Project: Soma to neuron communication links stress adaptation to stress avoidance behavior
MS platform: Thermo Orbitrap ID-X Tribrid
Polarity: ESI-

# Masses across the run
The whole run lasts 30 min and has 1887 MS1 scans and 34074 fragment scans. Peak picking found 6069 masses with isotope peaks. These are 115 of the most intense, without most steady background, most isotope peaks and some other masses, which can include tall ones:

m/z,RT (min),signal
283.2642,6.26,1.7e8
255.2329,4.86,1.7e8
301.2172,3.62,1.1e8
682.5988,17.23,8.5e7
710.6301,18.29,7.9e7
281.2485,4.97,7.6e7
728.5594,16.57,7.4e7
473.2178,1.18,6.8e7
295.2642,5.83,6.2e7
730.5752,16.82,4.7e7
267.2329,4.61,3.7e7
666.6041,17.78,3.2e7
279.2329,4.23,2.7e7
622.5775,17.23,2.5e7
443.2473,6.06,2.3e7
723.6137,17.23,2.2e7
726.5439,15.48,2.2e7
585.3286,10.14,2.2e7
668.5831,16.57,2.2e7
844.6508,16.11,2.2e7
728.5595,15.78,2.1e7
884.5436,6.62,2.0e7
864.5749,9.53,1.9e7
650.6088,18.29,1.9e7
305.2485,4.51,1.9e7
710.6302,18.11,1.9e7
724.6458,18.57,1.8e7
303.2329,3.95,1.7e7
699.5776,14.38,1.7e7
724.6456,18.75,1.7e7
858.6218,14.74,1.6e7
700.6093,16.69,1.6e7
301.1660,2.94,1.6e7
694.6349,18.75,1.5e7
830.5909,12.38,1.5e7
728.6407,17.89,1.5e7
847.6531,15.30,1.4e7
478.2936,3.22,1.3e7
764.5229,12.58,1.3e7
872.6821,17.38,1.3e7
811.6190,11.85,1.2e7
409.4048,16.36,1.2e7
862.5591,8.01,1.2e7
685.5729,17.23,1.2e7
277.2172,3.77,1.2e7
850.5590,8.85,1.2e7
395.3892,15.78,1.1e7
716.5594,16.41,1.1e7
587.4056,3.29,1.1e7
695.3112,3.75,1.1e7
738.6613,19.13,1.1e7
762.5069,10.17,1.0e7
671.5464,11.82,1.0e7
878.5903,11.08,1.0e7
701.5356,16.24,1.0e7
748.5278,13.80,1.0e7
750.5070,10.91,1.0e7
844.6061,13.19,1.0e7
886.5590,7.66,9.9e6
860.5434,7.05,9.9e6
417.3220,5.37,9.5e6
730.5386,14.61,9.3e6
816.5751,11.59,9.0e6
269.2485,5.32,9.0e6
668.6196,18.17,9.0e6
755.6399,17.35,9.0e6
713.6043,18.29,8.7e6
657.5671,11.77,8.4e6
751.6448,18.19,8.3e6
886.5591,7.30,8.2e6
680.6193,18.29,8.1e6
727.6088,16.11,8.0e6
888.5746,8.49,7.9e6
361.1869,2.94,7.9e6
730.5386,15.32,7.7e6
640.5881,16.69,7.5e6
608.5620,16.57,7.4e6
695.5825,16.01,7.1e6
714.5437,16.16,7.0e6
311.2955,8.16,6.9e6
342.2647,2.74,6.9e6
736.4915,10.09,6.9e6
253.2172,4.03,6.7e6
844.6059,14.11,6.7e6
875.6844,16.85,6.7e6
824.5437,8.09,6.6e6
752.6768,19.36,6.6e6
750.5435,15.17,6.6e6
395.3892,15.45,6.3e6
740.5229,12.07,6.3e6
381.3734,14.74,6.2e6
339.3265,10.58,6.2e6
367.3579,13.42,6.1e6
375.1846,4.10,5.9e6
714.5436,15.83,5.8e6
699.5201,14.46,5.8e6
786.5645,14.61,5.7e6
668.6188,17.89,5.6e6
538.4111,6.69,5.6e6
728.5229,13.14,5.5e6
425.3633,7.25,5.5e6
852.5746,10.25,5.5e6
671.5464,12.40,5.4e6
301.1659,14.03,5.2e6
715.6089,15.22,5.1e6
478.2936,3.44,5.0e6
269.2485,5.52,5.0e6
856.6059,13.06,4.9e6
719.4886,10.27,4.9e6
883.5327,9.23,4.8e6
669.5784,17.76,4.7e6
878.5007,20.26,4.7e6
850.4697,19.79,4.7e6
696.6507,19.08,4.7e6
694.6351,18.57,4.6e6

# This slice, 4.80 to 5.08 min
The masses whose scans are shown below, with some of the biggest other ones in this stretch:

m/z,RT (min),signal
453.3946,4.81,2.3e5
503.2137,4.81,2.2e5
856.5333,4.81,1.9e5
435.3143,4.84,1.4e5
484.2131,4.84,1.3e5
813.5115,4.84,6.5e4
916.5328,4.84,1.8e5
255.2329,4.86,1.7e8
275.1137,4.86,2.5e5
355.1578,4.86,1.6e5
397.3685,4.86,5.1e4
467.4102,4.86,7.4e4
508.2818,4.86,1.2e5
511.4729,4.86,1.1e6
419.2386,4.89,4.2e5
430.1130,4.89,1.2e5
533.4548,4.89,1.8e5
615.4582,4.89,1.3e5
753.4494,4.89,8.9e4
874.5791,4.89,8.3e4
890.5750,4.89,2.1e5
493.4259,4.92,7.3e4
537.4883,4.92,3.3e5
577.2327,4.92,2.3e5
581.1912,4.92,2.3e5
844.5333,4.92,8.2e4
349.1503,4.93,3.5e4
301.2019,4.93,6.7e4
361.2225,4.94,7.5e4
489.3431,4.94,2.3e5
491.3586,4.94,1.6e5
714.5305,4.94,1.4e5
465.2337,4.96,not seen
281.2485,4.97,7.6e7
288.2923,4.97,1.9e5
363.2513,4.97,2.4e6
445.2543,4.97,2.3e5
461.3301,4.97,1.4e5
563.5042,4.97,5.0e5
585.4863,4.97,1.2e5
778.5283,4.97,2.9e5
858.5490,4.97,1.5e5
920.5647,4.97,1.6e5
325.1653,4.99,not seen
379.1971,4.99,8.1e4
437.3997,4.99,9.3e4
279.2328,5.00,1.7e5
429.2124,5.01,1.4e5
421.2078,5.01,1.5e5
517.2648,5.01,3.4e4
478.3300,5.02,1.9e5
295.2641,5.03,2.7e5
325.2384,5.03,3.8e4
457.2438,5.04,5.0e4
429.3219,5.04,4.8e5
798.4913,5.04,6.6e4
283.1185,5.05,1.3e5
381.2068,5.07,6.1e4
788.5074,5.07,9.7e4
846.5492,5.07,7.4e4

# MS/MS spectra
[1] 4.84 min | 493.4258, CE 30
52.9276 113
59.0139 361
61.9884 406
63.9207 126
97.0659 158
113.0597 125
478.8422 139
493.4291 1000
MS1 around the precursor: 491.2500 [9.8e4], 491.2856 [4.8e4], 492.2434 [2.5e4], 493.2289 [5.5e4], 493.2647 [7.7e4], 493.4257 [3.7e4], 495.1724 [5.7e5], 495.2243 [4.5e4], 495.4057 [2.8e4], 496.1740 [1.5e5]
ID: Ion formula C31H57O4-; adduct and structure open. May be an in-source fragment. The spectrum may be mixed.

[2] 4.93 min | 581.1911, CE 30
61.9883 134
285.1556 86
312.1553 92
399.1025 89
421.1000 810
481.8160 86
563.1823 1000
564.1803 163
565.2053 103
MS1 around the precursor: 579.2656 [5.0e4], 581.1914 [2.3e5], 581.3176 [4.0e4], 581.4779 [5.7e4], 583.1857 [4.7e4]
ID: Precursor loses H2O to 563.1823. Tentative formulas, best first: C25H33N4O10S- 0.16.

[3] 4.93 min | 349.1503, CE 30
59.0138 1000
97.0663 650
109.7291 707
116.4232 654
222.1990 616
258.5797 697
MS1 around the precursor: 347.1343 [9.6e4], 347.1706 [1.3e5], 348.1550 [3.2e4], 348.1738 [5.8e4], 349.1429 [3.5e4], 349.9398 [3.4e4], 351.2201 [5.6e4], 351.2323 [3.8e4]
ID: Ion formula C15H25O9-; adduct and structure open. Another ion of the same compound would help confirm this. Some main peaks are unassigned, so the spectrum may be mixed.

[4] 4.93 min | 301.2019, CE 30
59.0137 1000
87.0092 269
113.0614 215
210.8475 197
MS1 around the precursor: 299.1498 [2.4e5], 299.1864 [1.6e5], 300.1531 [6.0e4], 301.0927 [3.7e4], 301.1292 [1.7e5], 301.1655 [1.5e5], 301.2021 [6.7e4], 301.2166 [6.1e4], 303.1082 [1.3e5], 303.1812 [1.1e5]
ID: Best ion formula, uncertain: C16H29O5-. Estimated probability 0.80. The spectrum may be mixed.
Peaks: m/z 113.0614 C6H9O2-; m/z 87.0092 C3H3O3-; m/z 59.0137 C2H3O2-

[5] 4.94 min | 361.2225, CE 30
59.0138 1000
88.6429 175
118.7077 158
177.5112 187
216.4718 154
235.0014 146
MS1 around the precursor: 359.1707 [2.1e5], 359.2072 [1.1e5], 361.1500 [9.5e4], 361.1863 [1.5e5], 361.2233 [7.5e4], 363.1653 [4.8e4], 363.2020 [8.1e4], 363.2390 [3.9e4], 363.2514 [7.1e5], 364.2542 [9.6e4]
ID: Ion formula C18H33O7-; adduct and structure open. A better scan would help confirm this. Estimated probability 0.97. The spectrum may be mixed.
Peaks: m/z 59.0138 C2H3O2-

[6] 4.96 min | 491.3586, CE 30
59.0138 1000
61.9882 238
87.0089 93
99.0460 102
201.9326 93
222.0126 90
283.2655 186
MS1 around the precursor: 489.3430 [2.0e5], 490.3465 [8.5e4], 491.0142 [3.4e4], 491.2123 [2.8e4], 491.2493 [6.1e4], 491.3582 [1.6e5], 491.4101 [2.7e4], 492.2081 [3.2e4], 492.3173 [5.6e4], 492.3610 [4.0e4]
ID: Unknown.

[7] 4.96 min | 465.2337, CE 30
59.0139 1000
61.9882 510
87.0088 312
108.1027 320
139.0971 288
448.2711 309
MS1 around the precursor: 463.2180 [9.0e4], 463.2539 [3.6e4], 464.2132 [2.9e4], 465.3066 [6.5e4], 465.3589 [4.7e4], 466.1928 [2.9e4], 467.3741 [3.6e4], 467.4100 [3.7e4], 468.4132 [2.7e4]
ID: Best ion formula, uncertain: C21H37O11-. Another ion of the same compound would help confirm this. Some main peaks are unassigned, so the spectrum may be mixed.

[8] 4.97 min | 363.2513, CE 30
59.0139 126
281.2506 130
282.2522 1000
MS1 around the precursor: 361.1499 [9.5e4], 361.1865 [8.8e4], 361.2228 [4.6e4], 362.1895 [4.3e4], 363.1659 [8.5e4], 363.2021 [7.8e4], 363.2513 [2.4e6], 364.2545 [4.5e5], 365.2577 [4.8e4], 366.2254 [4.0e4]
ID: Ion formula C20H36NaO4-; adduct and structure open. Another ion of the same compound would help confirm this.

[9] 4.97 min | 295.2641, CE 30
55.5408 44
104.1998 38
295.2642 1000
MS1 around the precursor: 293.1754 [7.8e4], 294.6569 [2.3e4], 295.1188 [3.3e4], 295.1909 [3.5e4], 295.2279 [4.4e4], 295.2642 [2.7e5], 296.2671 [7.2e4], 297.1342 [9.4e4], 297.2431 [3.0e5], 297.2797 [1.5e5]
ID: Best ion formula, uncertain: C19H35O2-. A better scan would help confirm this.

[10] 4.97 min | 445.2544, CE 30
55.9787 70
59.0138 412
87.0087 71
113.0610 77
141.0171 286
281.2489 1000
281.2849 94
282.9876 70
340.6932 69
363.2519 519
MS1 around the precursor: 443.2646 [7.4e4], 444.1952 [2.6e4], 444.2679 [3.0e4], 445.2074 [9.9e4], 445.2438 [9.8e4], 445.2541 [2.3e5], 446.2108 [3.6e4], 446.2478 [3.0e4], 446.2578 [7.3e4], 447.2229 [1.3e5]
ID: Unknown.

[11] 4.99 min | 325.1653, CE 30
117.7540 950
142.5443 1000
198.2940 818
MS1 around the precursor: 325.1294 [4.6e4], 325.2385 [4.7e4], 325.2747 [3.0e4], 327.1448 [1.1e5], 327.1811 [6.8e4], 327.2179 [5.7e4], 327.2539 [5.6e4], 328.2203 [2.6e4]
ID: Best ion formula, uncertain: C17H25O6-. A better scan would help confirm this.

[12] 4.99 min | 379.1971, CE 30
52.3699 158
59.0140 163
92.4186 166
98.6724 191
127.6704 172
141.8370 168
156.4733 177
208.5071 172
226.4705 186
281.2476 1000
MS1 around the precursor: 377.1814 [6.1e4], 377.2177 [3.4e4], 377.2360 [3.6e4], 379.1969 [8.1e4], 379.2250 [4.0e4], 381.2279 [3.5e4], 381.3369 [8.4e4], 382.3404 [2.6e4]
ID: Best ion formula, uncertain: C17H31O9-. A better scan would help confirm this. Some main peaks are unassigned, so the spectrum may be mixed.

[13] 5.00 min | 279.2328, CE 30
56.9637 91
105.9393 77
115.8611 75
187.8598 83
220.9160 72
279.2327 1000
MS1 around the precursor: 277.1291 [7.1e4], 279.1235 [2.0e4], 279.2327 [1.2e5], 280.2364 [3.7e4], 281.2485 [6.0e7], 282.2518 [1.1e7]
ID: Best ion formula, uncertain: C18H31O2-. A better scan would help confirm this.

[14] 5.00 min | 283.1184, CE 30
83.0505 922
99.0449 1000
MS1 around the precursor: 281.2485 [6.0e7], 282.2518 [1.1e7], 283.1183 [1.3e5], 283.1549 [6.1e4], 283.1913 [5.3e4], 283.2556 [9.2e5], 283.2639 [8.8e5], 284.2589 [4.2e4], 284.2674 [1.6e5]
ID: Ion formula C14H19O6-; adduct and structure open. Estimated probability 0.92.
Peaks: m/z 99.0449 C5H7O2-; m/z 83.0505 C5H7O-

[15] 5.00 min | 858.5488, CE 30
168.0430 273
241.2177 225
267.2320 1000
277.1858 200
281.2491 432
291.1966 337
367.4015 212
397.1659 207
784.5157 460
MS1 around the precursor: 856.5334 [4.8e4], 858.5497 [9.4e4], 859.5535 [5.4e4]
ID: Likely formula C43H78NO10P ([M+CH3COO]-, ion C45H81NO12P-). Estimated probability 0.76. Likely class: Glycerophospholipids.
Peaks: m/z 397.1659 C23H25O6-; m/z 291.1966 C18H27O3-; m/z 281.2491 C18H33O2-; m/z 267.2320 C17H31O2-; m/z 241.2177 C15H29O2-; m/z 168.0430 C4H11NO4P-

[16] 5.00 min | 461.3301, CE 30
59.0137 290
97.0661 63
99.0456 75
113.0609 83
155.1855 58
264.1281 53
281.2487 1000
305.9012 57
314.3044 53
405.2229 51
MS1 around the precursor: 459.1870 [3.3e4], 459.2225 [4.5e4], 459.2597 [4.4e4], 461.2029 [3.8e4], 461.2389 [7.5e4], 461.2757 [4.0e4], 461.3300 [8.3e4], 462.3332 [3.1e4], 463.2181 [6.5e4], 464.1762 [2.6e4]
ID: Tentative formulas, best first: C25H49O5S- 0.26. The spectrum may be mixed.

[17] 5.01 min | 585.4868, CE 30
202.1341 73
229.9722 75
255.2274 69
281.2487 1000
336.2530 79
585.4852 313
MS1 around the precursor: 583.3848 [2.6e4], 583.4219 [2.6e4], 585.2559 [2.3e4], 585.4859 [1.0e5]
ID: Ion formula C36H66NaO4-; adduct and structure open. Another ion of the same compound would help confirm this. Estimated probability 0.96.
Peaks: m/z 585.4852 C36H66NaO4- (precursor); m/z 281.2487 C18H33O2-

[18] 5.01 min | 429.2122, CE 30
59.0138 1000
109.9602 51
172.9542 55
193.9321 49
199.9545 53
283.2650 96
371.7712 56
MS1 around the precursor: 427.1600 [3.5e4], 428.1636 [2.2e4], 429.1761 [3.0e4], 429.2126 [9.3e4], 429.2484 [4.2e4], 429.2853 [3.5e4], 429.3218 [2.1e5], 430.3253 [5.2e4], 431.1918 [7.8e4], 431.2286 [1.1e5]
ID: Best ion formula, uncertain: C21H33O9-. A better scan would help confirm this. Estimated probability 0.88. The spectrum may be mixed.
Peaks: m/z 59.0138 C2H3O2-

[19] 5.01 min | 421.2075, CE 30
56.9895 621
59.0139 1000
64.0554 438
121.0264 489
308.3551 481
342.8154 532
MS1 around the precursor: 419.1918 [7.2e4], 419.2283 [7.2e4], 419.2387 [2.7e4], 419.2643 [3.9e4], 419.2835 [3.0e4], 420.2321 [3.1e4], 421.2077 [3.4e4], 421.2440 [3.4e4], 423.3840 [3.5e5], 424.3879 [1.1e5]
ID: Best ion formula, uncertain: C19H33O10-. A better scan would help confirm this. Some main peaks are unassigned, so the spectrum may be mixed.

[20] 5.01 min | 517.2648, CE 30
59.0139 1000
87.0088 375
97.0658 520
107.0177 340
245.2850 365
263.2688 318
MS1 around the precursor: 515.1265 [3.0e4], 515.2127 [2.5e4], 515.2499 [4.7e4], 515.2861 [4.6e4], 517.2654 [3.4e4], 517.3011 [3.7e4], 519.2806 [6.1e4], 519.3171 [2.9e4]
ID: Best ion formula, uncertain: C25H41O11-. Another ion of the same compound would help confirm this. Estimated probability 0.70. The spectrum may be mixed.
Peaks: m/z 97.0658 C6H9O-; m/z 87.0088 C3H3O3-; m/z 59.0139 C2H3O2-

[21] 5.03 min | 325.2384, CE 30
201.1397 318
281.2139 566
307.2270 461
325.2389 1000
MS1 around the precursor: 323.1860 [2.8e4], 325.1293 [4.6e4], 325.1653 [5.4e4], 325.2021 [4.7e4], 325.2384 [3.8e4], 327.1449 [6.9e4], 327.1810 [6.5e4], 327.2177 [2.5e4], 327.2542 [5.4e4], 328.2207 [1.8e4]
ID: Best ion formula, uncertain: C19H33O4-. The spectrum may be mixed.

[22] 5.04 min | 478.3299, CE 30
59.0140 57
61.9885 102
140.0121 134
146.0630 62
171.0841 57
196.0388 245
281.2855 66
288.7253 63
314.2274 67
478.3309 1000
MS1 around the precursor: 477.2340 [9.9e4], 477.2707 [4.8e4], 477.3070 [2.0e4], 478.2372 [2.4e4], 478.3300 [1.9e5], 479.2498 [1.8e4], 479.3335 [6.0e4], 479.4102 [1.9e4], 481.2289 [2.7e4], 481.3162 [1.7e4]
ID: Ion formula C24H49NO6P-; adduct and structure open. Estimated probability 0.99. Likely class: Glycerophospholipids.
Peaks: m/z 478.3309 C24H49NO6P- (precursor); m/z 281.2855 C19H37O-; m/z 196.0388 C5H11NO5P-; m/z 140.0121 C2H7NO4P-; m/z 59.0140 C2H3O2-

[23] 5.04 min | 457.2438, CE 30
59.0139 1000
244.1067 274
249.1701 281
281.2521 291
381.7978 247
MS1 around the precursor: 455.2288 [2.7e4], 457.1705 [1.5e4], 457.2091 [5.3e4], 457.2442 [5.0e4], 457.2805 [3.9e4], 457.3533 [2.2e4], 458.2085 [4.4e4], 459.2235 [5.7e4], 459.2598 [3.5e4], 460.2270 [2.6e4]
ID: Best ion formula, uncertain: C23H37O9-. A better scan would help confirm this. Estimated probability 0.73. The spectrum may be mixed.
Peaks: m/z 249.1701 C12H25O5-; m/z 59.0139 C2H3O2-

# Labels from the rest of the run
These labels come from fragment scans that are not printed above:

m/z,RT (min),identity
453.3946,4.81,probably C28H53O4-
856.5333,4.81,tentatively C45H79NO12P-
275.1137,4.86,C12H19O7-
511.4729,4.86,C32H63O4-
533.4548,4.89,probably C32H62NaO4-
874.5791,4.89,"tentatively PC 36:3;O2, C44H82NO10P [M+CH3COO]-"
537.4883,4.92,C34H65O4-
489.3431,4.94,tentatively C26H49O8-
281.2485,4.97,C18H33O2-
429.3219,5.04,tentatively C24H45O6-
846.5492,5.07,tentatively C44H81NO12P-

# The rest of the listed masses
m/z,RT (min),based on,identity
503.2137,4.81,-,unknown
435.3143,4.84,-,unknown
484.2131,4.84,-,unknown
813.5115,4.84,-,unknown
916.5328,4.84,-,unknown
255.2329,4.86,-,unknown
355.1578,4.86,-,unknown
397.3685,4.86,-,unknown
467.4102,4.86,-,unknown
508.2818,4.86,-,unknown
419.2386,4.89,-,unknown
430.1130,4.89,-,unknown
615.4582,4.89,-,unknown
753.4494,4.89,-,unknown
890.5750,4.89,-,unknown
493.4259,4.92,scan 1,probably C31H57O4- (the spectrum may be mixed)
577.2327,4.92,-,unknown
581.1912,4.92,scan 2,unknown
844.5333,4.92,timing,probably [M+HCOO]- of the molecule that gives 858.5490 (C43H78NO10P)
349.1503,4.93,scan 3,probably C15H25O9- (the spectrum may be mixed)
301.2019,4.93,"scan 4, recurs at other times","tentatively C16H29O5- (the spectrum may be mixed) (perhaps background, or a peak's tail)"
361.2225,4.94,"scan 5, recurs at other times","probably C18H33O7- (the spectrum may be mixed) (perhaps background, or a peak's tail)"
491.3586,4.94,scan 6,unknown
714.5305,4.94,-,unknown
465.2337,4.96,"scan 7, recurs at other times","tentatively C21H37O11- (the spectrum may be mixed) (not in the survey scan, so doubtful) (perhaps background, or a peak's tail)"
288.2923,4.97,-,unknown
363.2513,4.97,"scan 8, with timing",probably [M-H+CH3COONa]- of the molecule that gives 281.2485 (C18H34O2)
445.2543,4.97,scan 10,unknown
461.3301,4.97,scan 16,unknown
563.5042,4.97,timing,probably [2M-H]- of the molecule that gives 281.2485 (C18H34O2)
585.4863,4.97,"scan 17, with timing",probably [2M+Na-2H]- of the molecule that gives 281.2485 (C18H34O2)
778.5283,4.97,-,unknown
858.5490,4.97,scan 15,probably C43H78NO10P [M+CH3COO]-
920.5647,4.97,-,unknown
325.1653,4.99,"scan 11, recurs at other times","tentatively C17H25O6- (not in the survey scan, so doubtful) (perhaps background, or a peak's tail)"
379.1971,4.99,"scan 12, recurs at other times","tentatively C17H31O9- (the spectrum may be mixed) (perhaps background, or a peak's tail)"
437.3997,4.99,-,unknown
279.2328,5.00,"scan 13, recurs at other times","tentatively C18H31O2- (perhaps background, or a peak's tail)"
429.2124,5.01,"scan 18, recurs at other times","tentatively C21H33O9- (the spectrum may be mixed) (perhaps background, or a peak's tail)"
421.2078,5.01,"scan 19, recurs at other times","tentatively C19H33O10- (the spectrum may be mixed) (perhaps background, or a peak's tail)"
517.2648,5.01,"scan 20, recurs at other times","tentatively C25H41O11- (the spectrum may be mixed) (perhaps background, or a peak's tail)"
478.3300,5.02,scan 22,C24H49NO6P-
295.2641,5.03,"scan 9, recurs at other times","tentatively C19H35O2- (perhaps background, or a peak's tail)"
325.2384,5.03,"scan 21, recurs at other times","tentatively C19H33O4- (the spectrum may be mixed) (perhaps background, or a peak's tail)"
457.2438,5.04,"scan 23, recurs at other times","tentatively C23H37O9- (the spectrum may be mixed) (perhaps background, or a peak's tail)"
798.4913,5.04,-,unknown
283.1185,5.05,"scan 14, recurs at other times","C14H19O6- (perhaps background, or a peak's tail)"
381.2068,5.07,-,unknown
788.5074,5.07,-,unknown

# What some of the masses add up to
- At 4.97 min, 2 masses probably come from one molecule, C43H78NO10P: 858.5490 [M+CH3COO]- and 844.5333 [M+HCOO]-.
- At 4.97 min, 4 masses probably come from one molecule, C18H34O2: 281.2485 [M-H]-, 363.2513 [M-H+CH3COONa]-, 563.5042 [2M-H]- and 585.4863 [2M+Na-2H]-.